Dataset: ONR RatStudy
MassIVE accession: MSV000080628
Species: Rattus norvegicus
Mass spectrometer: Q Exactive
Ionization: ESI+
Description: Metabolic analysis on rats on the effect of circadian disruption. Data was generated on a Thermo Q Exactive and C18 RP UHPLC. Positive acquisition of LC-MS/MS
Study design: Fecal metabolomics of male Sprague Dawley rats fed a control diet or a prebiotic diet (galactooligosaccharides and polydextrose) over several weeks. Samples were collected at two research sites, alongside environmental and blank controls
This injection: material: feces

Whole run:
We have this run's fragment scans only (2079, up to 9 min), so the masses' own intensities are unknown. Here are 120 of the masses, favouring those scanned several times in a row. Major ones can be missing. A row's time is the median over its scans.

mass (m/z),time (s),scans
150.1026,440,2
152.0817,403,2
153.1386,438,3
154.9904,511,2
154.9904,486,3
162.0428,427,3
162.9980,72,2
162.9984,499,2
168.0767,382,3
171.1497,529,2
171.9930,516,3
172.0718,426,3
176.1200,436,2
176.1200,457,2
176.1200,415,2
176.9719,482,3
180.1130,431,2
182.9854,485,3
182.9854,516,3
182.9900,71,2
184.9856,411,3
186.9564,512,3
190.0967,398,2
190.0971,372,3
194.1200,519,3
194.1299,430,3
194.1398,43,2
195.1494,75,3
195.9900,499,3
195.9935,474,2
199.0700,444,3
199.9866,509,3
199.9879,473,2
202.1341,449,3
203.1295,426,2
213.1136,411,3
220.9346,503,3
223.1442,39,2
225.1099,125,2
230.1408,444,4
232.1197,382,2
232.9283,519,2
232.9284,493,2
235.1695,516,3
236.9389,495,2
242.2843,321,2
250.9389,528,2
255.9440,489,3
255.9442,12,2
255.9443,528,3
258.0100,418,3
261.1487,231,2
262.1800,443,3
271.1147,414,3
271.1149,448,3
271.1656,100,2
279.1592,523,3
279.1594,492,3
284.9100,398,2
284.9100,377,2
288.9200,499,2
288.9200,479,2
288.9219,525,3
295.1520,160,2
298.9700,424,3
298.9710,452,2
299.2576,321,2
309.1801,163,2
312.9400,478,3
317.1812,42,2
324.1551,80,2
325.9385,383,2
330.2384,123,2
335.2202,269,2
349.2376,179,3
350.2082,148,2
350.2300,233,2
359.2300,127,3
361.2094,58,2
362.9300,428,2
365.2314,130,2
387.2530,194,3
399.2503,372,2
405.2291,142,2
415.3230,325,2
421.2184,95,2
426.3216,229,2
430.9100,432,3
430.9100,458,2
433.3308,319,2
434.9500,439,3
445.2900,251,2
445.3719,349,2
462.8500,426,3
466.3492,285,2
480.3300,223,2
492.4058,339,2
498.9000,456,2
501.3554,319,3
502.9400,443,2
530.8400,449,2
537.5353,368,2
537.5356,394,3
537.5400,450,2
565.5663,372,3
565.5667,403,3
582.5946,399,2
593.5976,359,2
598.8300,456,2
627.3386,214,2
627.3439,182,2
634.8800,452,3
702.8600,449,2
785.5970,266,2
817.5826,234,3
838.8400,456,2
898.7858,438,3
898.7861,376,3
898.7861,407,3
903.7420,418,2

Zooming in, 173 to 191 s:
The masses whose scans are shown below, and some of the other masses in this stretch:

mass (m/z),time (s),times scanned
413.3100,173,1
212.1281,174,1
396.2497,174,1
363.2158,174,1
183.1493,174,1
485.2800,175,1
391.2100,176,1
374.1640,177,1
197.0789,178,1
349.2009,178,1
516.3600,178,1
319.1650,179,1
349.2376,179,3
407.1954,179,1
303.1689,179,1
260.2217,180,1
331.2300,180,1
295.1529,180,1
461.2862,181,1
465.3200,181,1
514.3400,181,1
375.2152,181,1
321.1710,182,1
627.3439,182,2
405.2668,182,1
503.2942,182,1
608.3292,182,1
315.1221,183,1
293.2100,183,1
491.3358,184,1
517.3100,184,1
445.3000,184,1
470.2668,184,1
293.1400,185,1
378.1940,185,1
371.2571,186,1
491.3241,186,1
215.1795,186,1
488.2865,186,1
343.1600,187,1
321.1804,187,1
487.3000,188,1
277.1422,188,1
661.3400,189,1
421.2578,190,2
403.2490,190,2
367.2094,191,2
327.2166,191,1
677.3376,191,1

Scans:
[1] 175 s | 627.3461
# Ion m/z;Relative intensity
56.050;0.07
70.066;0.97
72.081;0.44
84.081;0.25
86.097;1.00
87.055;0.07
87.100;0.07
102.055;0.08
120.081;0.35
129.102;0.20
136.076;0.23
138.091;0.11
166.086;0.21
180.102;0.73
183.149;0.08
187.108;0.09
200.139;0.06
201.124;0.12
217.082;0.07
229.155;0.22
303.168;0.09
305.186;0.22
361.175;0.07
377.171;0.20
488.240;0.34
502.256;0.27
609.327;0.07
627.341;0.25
By mass alone: 120.081 C8H10N+, 102.055 C4H8NO2+, 87.055 C3H7N2O+, 86.097 C5H12N+, 84.081 C5H10N+, 72.081 C4H10N+, 70.066 C4H8N+, 56.050 C3H6N+. Commonly read as 120.081 (phenylalanine immonium), 86.097 (leucine or isoleucine immonium), 84.081 (lysine or pipecolate immonium), though other structures fit. Formula: undetermined. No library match.

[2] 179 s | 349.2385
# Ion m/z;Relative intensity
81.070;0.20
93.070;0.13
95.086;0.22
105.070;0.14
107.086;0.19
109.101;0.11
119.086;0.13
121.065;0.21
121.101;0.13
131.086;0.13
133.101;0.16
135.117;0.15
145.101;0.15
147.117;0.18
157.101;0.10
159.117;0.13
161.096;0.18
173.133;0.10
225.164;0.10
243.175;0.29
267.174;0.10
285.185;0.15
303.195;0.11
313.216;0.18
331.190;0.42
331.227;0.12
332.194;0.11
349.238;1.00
The ion is C21H33O4+. Confidence 1.00.
Assigned peaks:
- 349.238 precursor
- 331.227 C21H31O3+ loss of H2O
- 313.216 C21H29O2+ loss of 2 H2O
- 303.195 C19H27O3+ loss of C2H6O
- 285.185 C19H25O2+
- 267.174 C19H23O+
- 243.175 C17H23O+
- 173.133 C13H17+
- 161.096 C11H13O+
- 159.117 C12H15+
- 157.101 C12H13+
- 147.117 C11H15+
- 145.101 C11H13+
- 135.117 C10H15+
- 133.101 C10H13+
- 131.086 C10H11+
- 121.101 C9H13+
- 121.065 C8H9O+
- 119.086 C9H11+
- 109.101 C8H13+
- 107.086 C8H11+
- 105.070 C8H9+
- 95.086 C7H11+
- 93.070 C7H9+
- 81.070 C6H9+

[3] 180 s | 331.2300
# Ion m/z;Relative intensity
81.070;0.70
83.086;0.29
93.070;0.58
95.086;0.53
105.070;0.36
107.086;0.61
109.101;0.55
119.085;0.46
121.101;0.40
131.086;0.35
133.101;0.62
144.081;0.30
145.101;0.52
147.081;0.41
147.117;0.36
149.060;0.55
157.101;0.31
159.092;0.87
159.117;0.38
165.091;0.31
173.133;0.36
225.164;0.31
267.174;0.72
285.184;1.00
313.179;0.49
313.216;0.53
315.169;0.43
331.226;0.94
By mass alone: 131.086 C10H11+, 121.101 C9H13+, 119.085 C9H11+, 109.101 C8H13+, 107.086 C8H11+, 105.070 C8H9+, 95.086 C7H11+, 93.070 C7H9+, 83.086 C6H11+, 81.070 C6H9+. Formula: undetermined. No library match.

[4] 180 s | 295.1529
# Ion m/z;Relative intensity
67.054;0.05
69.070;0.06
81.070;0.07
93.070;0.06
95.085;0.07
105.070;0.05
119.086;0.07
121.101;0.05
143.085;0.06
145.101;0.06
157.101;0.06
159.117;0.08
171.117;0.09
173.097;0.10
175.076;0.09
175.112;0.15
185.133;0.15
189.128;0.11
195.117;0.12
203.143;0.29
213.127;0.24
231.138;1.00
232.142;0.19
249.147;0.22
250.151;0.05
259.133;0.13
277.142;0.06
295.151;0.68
Precursor loses 2 H2O to 259.133, CH2O2 to 249.147, CH2O2 + H2O to 231.138. Candidate ion formulas, none certain: C16H23O5+, score 0.87. If right, neutral C16H22O5, [M+H]+. Under C16H23O5+: assigned product ions: 277.142 C16H21O4+, 259.133 C16H19O3+, 249.147 C15H21O3+, 231.138 C15H19O2+, 213.127 C15H17O+, 203.143 C14H19O+, 195.117 C15H15+, 189.128 C13H17O+, 185.133 C14H17+, 175.112 C12H15O+, 175.076 C11H11O2+, 173.097 C12H13O+, 171.117 C13H15+, 159.117 C12H15+, 157.101 C12H13+, 145.101 C11H13+, 143.085 C11H11+, 121.101 C9H13+, 119.086 C9H11+, 105.070 C8H9+, 95.085 C7H11+, 93.070 C7H9+, 81.070 C6H9+, 69.070 C5H9+, 67.054 C5H7+. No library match.

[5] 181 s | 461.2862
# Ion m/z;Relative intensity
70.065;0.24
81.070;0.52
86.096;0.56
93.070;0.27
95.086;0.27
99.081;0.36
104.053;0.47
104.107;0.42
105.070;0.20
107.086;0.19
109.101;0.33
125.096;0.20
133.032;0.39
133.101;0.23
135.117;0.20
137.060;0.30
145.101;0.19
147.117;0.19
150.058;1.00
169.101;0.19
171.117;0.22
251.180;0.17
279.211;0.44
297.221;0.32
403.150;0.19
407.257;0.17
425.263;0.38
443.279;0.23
By mass alone: 171.117 C13H15+, 169.101 C13H13+, 147.117 C11H15+, 145.101 C11H13+, 135.117 C10H15+, 133.101 C10H13+, 109.101 C8H13+, 107.086 C8H11+, 105.070 C8H9+, 104.107 C5H14NO+, 95.086 C7H11+, 93.070 C7H9+, 86.096 C5H12N+, 81.070 C6H9+, 70.065 C4H8N+. Commonly read as 104.107 (choline), 86.096 (leucine or isoleucine immonium), 70.065 (proline immonium), though other structures fit. Candidate ion formulas, none certain: C26H41N2O3S+, score 0.14. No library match.

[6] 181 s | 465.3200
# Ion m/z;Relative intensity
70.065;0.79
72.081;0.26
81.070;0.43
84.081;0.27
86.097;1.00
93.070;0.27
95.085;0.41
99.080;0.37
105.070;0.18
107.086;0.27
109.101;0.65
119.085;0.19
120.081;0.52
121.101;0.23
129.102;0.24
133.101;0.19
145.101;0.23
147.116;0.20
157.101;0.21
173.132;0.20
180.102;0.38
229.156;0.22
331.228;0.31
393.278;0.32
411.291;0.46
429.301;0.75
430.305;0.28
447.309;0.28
Precursor loses H2O to 447.309, 2 H2O to 429.301. By mass alone: 173.132 C13H17+, 157.101 C12H13+, 145.101 C11H13+, 133.101 C10H13+, 121.101 C9H13+, 120.081 C8H10N+, 119.085 C9H11+, 109.101 C8H13+, 107.086 C8H11+, 105.070 C8H9+, 95.085 C7H11+, 93.070 C7H9+, 86.097 C5H12N+, 84.081 C5H10N+, 81.070 C6H9+, 72.081 C4H10N+, 70.065 C4H8N+. Commonly read as 120.081 (phenylalanine immonium), 86.097 (leucine or isoleucine immonium), 84.081 (lysine or pipecolate immonium), though other structures fit. Formula: undetermined. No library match.

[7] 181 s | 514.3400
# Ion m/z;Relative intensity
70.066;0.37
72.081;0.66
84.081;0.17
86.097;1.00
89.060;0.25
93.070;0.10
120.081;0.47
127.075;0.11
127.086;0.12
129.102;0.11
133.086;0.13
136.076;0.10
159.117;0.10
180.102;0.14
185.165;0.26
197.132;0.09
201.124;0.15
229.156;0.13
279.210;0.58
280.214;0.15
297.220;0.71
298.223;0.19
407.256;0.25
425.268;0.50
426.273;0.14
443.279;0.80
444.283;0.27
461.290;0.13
Tentative composition C27H48NO8+. A better scan would help confirm this. Confidence 0.68.
Assigned peaks:
- 461.290 C27H41O6+ loss of 2 H2O + NH3
- 443.279 C27H39O5+
- 425.268 C27H37O4+
- 279.210 C21H27+
- 197.132 C15H17+
- 180.102 C10H14NO2+
- 159.117 C12H15+
- 127.075 C7H11O2+
- 93.070 C7H9+

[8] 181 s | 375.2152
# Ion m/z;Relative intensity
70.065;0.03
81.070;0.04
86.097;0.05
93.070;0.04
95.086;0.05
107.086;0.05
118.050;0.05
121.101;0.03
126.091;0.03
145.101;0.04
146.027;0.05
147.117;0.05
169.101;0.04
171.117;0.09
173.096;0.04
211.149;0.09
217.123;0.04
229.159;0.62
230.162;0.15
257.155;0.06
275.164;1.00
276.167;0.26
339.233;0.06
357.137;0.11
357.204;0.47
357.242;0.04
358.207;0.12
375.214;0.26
Tentative composition C20H32NaO5+. A better scan would help confirm this. Confidence 0.77.
Assigned peaks:
- 375.214 precursor
- 357.204 C20H30NaO4+ loss of H2O
- 275.164 C17H23O3+
- 257.155 C17H21O2+
- 229.159 C16H21O+
- 217.123 C14H17O2+
- 173.096 C12H13O+
- 171.117 C13H15+
- 147.117 C11H15+
- 107.086 C8H11+
- 95.086 C7H11+
- 81.070 C6H9+

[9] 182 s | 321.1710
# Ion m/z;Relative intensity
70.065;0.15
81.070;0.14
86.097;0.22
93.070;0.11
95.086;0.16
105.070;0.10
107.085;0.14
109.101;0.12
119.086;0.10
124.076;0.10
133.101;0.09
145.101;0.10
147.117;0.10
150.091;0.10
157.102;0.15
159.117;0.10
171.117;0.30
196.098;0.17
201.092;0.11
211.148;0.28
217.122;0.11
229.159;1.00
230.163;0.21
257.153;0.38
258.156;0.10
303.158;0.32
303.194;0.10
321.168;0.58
By mass alone: 171.117 C13H15+, 159.117 C12H15+, 157.102 C12H13+, 147.117 C11H15+, 145.101 C11H13+, 133.101 C10H13+, 119.086 C9H11+, 109.101 C8H13+, 107.085 C8H11+, 105.070 C8H9+, 95.086 C7H11+, 93.070 C7H9+, 86.097 C5H12N+, 81.070 C6H9+, 70.065 C4H8N+. Commonly read as 86.097 (leucine or isoleucine immonium), 70.065 (proline immonium), though other structures fit. Formula: undetermined. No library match.

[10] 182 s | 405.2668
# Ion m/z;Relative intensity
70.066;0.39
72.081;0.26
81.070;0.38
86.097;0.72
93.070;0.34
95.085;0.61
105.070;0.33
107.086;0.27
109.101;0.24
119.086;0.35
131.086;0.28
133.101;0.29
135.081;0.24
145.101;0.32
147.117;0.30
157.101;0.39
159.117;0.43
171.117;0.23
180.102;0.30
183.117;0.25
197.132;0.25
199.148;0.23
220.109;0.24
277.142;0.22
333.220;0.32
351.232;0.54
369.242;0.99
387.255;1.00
Precursor loses H2O to 387.255. By mass alone: 171.117 C13H15+, 159.117 C12H15+, 157.101 C12H13+, 147.117 C11H15+, 145.101 C11H13+, 135.081 C9H11O+, 133.101 C10H13+, 131.086 C10H11+, 119.086 C9H11+, 109.101 C8H13+, 107.086 C8H11+, 105.070 C8H9+, 95.085 C7H11+, 93.070 C7H9+, 86.097 C5H12N+, 81.070 C6H9+, 72.081 C4H10N+, 70.066 C4H8N+. Commonly read as 86.097 (leucine or isoleucine immonium), 70.066 (proline immonium), though other structures fit. Formula: undetermined. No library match.

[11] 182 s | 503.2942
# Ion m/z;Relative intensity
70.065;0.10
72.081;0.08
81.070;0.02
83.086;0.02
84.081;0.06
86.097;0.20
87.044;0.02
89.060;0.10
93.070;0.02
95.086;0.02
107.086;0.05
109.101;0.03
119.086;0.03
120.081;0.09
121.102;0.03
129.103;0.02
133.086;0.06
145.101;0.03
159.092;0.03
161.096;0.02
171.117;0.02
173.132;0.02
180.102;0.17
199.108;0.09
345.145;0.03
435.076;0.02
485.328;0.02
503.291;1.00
By mass alone: 173.132 C13H17+, 171.117 C13H15+, 145.101 C11H13+, 129.103 C6H13N2O+, 121.102 C9H13+, 120.081 C8H10N+, 119.086 C9H11+, 109.101 C8H13+, 107.086 C8H11+, 95.086 C7H11+, 93.070 C7H9+, 89.060 C4H9O2+, 87.044 C4H7O2+, 86.097 C5H12N+, 84.081 C5H10N+, 83.086 C6H11+, 81.070 C6H9+, 72.081 C4H10N+, 70.065 C4H8N+. Commonly read as 120.081 (phenylalanine immonium), 89.060 (polyethylene glycol unit), 86.097 (leucine or isoleucine immonium), though other structures fit. Formula: undetermined. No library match.

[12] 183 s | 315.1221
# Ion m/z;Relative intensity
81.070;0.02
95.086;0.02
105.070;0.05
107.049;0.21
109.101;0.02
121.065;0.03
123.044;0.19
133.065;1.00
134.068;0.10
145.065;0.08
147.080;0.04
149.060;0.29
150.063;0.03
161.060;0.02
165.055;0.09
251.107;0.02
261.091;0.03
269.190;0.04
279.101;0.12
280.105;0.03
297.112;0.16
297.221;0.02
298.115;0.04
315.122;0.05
Ion C18H19O5+, likely [M+H]+ of C18H18O5; structure open. Confidence 0.97. Class: Furanoid lignans.
Possible structures for C18H18O5 [M+H]+ (probability):
- 5-Hydroxyenterolactone, O=C1OCC(Cc2cccc(O)c2)C1Cc1cc(O)cc(O)c1: 0.26
- 4'-Hydroxyenterolactone, O=C1OCC(Cc2ccc(O)c(O)c2)C1Cc1cccc(O)c1: 0.10
- 4-Hydroxyenterolactone, O=C1OCC(Cc2cccc(O)c2)C1Cc1ccc(O)c(O)c1: 0.08
- 6'-Hydroxyenterolactone, O=C1OCC(Cc2cc(O)ccc2O)C1Cc1cccc(O)c1: 0.04
- 6-Hydroxyenterolactone, O=C1OCC(Cc2cccc(O)c2)C1Cc1cc(O)ccc1O: 0.04
- other: 0.48
Assigned peaks:
- 315.122 precursor
- 297.112 C18H17O4+ loss of H2O
- 279.101 C18H15O3+ loss of 2 H2O
- 165.055 C9H9O3+
- 149.060 C9H9O2+
- 145.065 C10H9O+
- 133.065 C9H9O+
- 123.044 C7H7O2+
- 107.049 C7H7O+
- 105.070 C8H9+

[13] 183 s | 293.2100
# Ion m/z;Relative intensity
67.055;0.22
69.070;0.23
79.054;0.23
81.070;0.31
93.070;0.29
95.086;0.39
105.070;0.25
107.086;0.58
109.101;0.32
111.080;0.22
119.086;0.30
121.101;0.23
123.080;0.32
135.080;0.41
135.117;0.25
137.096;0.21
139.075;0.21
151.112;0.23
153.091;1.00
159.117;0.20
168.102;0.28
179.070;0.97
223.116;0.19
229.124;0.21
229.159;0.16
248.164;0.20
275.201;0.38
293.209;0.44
Tentative composition C18H29O3+. Confidence 0.71.
Assigned peaks:
- 293.209 precursor
- 275.201 C18H27O2+ loss of H2O
- 229.159 C16H21O+
- 179.070 C10H11O3+
- 159.117 C12H15+
- 153.091 C9H13O2+
- 151.112 C10H15O+
- 139.075 C8H11O2+
- 137.096 C9H13O+
- 135.117 C10H15+
- 135.080 C9H11O+
- 123.080 C8H11O+
- 121.101 C9H13+
- 119.086 C9H11+
- 111.080 C7H11O+
- 109.101 C8H13+
- 107.086 C8H11+
- 105.070 C8H9+
- 95.086 C7H11+
- 93.070 C7H9+
- 81.070 C6H9+
- 79.054 C6H7+
- 69.070 C5H9+
- 67.055 C5H7+

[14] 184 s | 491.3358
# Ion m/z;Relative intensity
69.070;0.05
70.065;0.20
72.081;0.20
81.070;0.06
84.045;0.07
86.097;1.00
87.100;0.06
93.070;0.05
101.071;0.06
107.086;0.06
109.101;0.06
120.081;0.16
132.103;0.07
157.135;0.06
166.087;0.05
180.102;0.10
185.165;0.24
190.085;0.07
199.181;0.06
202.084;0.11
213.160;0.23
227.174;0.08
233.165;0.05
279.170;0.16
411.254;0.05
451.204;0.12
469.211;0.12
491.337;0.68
By mass alone: 157.135 C8H17N2O+, 132.103 C6H14NO2+, 120.081 C8H10N+, 109.101 C8H13+, 107.086 C8H11+, 101.071 C4H9N2O+, 86.097 C5H12N+, 84.045 C4H6NO+, 81.070 C6H9+, 72.081 C4H10N+, 70.065 C4H8N+. Commonly read as 120.081 (phenylalanine immonium), 86.097 (leucine or isoleucine immonium), 70.065 (proline immonium), though other structures fit. Formula: undetermined. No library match.

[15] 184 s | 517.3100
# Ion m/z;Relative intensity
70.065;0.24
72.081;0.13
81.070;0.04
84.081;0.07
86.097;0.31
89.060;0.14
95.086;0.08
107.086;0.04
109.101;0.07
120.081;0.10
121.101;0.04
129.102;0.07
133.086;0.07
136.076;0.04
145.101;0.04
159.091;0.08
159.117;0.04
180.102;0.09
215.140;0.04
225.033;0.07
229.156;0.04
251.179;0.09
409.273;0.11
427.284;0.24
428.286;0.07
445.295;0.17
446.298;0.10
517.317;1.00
By mass alone: 159.117 C12H15+, 159.091 C10H11N2+, 145.101 C11H13+, 121.101 C9H13+, 120.081 C8H10N+, 109.101 C8H13+, 107.086 C8H11+, 95.086 C7H11+, 89.060 C4H9O2+, 86.097 C5H12N+, 84.081 C5H10N+, 81.070 C6H9+, 72.081 C4H10N+, 70.065 C4H8N+. Commonly read as 159.091 (tryptophan immonium), 120.081 (phenylalanine immonium), 89.060 (polyethylene glycol unit), though other structures fit. Formula: undetermined. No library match.

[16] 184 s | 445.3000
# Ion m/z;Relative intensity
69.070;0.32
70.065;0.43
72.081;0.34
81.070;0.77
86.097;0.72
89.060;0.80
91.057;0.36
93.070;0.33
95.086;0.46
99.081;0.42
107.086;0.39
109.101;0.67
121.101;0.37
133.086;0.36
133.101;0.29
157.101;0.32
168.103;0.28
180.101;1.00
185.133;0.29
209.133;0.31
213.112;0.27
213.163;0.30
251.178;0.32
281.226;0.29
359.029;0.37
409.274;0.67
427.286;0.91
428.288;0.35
Tentative composition C21H41N4O6+. The call may need more than this one scan. Confidence 0.54.
Assigned peaks:
- 251.178 C19H23+
- 213.163 C16H21+
- 213.112 C11H17O4+
- 209.133 C16H17+
- 185.133 C14H17+
- 180.101 C10H14NO2+
- 168.103 C9H14NO2+
- 157.101 C12H13+
- 133.101 C10H13+
- 121.101 C9H13+
- 109.101 C8H13+
- 107.086 C8H11+
- 99.081 C6H11O+
- 95.086 C7H11+
- 93.070 C7H9+
- 86.097 C5H12N+
- 81.070 C6H9+
- 72.081 C4H10N+
- 70.065 C4H8N+
- 69.070 C5H9+

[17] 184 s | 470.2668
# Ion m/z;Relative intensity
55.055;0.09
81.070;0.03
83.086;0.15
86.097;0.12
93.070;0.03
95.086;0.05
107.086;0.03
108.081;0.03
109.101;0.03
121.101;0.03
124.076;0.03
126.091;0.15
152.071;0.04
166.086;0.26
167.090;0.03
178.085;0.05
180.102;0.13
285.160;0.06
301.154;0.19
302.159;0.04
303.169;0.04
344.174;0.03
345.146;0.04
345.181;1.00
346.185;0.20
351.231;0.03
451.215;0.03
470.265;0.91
By mass alone: 86.097 C5H12N+, 83.086 C6H11+, 55.055 C4H7+. Formula: undetermined. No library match.

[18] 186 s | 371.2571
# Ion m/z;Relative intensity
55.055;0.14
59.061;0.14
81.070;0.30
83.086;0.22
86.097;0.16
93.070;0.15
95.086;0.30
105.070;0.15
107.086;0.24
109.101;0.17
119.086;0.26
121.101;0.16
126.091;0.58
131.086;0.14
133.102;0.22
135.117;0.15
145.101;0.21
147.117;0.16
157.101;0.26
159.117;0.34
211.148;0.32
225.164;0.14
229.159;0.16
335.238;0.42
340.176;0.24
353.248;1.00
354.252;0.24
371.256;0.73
Precursor loses H2O to 353.248, 2 H2O to 335.238. By mass alone: 159.117 C12H15+, 157.101 C12H13+, 147.117 C11H15+, 145.101 C11H13+, 135.117 C10H15+, 133.102 C10H13+, 131.086 C10H11+, 121.101 C9H13+, 119.086 C9H11+, 109.101 C8H13+, 107.086 C8H11+, 105.070 C8H9+, 95.086 C7H11+, 93.070 C7H9+, 86.097 C5H12N+, 83.086 C6H11+, 81.070 C6H9+, 59.061 C2H7N2+, 55.055 C4H7+. Commonly read as 86.097 (leucine or isoleucine immonium), though other structures fit. Formula: undetermined. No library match.

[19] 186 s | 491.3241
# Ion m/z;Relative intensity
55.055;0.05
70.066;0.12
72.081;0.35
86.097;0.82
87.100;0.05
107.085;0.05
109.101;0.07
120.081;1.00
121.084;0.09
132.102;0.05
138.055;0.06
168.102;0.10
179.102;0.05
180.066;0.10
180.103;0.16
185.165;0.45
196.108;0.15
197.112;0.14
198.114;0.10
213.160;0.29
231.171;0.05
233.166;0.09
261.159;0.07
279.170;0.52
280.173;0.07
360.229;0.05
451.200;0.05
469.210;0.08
Tentatively CC(C)CC(N)C(=O)NC(CC(C)C)C(=O)NC(C(=O)NC(Cc1ccccc1)C(=O)O)C(C)C or a related isomer (C26H42N4O5, [M+H]+). Confidence 0.53. Class: Polypeptides.
Assigned peaks:
- 360.229 C20H30N3O3+
- 279.170 C15H23N2O3+
- 261.159 C15H21N2O2+
- 233.166 C14H21N2O+
- 231.171 C11H23N2O3+
- 213.160 C11H21N2O2+
- 198.114 C10H16NO3+
- 196.108 C9H14N3O2+
- 185.165 C10H21N2O+
- 180.103 C10H14NO2+
- 180.066 C9H10NO3+
- 168.102 C9H14NO2+
- 138.055 C7H8NO2+
- 132.102 C6H14NO2+
- 120.081 C8H10N+
- 109.101 C8H13+
- 107.085 C8H11+
- 86.097 C5H12N+
- 72.081 C4H10N+
- 70.066 C4H8N+
- 55.055 C4H7+

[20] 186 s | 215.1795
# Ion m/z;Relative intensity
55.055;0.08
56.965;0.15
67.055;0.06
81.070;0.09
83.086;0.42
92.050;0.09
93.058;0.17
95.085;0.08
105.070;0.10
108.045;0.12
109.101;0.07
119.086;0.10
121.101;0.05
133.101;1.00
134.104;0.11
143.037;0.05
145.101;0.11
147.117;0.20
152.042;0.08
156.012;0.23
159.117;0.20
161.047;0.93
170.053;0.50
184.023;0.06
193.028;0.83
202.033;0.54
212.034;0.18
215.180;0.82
The ion is C16H23+. A better scan would help confirm this. Some main peaks are unassigned, so the spectrum may be mixed.

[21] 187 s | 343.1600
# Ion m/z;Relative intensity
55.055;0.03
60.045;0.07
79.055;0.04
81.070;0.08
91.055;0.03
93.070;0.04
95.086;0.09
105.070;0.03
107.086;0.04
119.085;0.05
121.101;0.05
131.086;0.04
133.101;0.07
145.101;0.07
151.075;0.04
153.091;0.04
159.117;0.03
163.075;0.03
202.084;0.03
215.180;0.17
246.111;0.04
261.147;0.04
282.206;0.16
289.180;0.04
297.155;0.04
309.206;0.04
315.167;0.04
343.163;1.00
Precursor loses CO to 315.167, CH2O2 to 297.155. By mass alone: 133.101 C10H13+, 131.086 C10H11+, 121.101 C9H13+, 119.085 C9H11+, 107.086 C8H11+, 105.070 C8H9+, 95.086 C7H11+, 93.070 C7H9+, 91.055 C7H7+, 81.070 C6H9+, 79.055 C6H7+, 60.045 C2H6NO+, 55.055 C4H7+. Commonly read as 91.055 (benzyl or tropylium), though other structures fit. Formula: undetermined. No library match.

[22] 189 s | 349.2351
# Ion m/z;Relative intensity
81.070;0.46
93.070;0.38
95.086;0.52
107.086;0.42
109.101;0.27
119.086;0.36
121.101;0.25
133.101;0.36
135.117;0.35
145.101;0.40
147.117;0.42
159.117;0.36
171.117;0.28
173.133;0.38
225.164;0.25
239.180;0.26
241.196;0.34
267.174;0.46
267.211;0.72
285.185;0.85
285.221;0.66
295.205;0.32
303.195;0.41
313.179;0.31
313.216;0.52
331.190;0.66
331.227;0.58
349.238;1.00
Tentatively Alfadolone, CC12CC(=O)C3C(CCC4CC(O)CCC43C)C1CCC2C(=O)CO or a related isomer (C21H32O4, [M+H]+). Confidence 0.63.
Possible structures (probability):
- Alfadolone, CC12CC(=O)C3C(CCC4CC(O)CCC43C)C1CCC2C(=O)CO as [M+H]+: 0.45
- CC(=O)C1CCC2C3CCC4CC(O)C(O)CC4(C)C3C(=O)CC12C as [M+H]+: 0.07
- CC(=O)C1(O)CCC2C3CCC4CC(O)CCC4(C)C3C(=O)CC21C as [M+H]+: 0.06
- CC12CCC(O)CC1CCC1C2C(O)CC2(C)C1CCC2(O)C(=O)CO as [M+H-H2O]+: 0.06
- other: 0.36
Assigned peaks:
- 349.238 precursor
- 331.227 C21H31O3+ loss of H2O
- 313.216 C21H29O2+ loss of 2 H2O
- 303.195 C19H27O3+ loss of C2H6O
- 295.205 C21H27O+ loss of 3 H2O
- 285.221 C20H29O+ loss of CH2O2 + H2O
- 285.185 C19H25O2+
- 267.211 C20H27+
- 267.174 C19H23O+
- 241.196 C18H25+
- 239.180 C18H23+
- 173.133 C13H17+
- 171.117 C13H15+
- 159.117 C12H15+
- 147.117 C11H15+
- 145.101 C11H13+
- 135.117 C10H15+
- 133.101 C10H13+
- 121.101 C9H13+
- 119.086 C9H11+
- 109.101 C8H13+
- 107.086 C8H11+
- 95.086 C7H11+
- 93.070 C7H9+
- 81.070 C6H9+

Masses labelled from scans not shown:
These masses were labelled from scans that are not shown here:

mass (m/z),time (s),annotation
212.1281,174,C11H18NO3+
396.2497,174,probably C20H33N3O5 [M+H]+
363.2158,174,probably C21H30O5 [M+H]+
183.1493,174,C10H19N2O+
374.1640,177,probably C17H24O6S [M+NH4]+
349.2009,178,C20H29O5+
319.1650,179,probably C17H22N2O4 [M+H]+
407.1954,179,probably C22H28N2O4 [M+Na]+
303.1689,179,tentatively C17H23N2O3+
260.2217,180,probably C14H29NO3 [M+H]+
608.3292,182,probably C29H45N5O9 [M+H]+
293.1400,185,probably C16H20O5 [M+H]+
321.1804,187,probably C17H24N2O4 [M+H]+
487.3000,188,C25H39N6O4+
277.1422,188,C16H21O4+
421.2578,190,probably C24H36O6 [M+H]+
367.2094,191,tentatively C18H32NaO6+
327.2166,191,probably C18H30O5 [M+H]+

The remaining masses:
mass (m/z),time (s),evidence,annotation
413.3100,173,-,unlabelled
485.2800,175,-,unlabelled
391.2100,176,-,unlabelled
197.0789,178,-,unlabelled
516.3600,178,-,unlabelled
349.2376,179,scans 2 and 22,"tentatively Alfadolone or an isomer, C21H32O4 [M+H]+"
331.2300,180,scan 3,unlabelled
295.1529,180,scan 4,unlabelled
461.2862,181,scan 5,unlabelled
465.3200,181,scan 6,unlabelled
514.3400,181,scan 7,tentatively C27H48NO8+
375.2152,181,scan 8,tentatively C20H32NaO5+
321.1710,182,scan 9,unlabelled
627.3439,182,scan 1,unlabelled
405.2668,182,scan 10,unlabelled
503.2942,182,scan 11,unlabelled
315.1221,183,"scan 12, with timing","probably C18H18O5 [M+H]+, though it may just be [M+Na]+ of the molecule that gives 293.1400 (C16H20O5)"
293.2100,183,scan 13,tentatively C18H29O3+
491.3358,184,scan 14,unlabelled
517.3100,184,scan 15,unlabelled
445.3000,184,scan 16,tentatively C21H41N4O6+
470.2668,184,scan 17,unlabelled
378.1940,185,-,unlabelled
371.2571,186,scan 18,unlabelled
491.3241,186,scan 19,"tentatively CC(C)CC(N)C(=O)NC(CC(C)C)C(=O)NC(C(=O)NC(Cc1ccccc1)C(=O)O)C(C)C or an isomer, C26H42N4O5 [M+H]+"
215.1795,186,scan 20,probably C16H23+ (the spectrum may be mixed)
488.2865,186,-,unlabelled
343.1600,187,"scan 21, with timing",probably [M+Na]+ of the molecule that gives 321.1804 (C17H24N2O4)
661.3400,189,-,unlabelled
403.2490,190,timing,probably [M+H-H2O]+ of the molecule that gives 421.2578 (C24H36O6)
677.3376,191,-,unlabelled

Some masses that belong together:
- At 187 s, 2 masses probably come from one molecule, C17H24N2O4: 321.1804 [M+H]+ and 343.1600 [M+Na]+.
- At 190 s, 2 masses probably come from one molecule, C24H36O6: 421.2578 [M+H]+ and 403.2490 [M+H-H2O]+.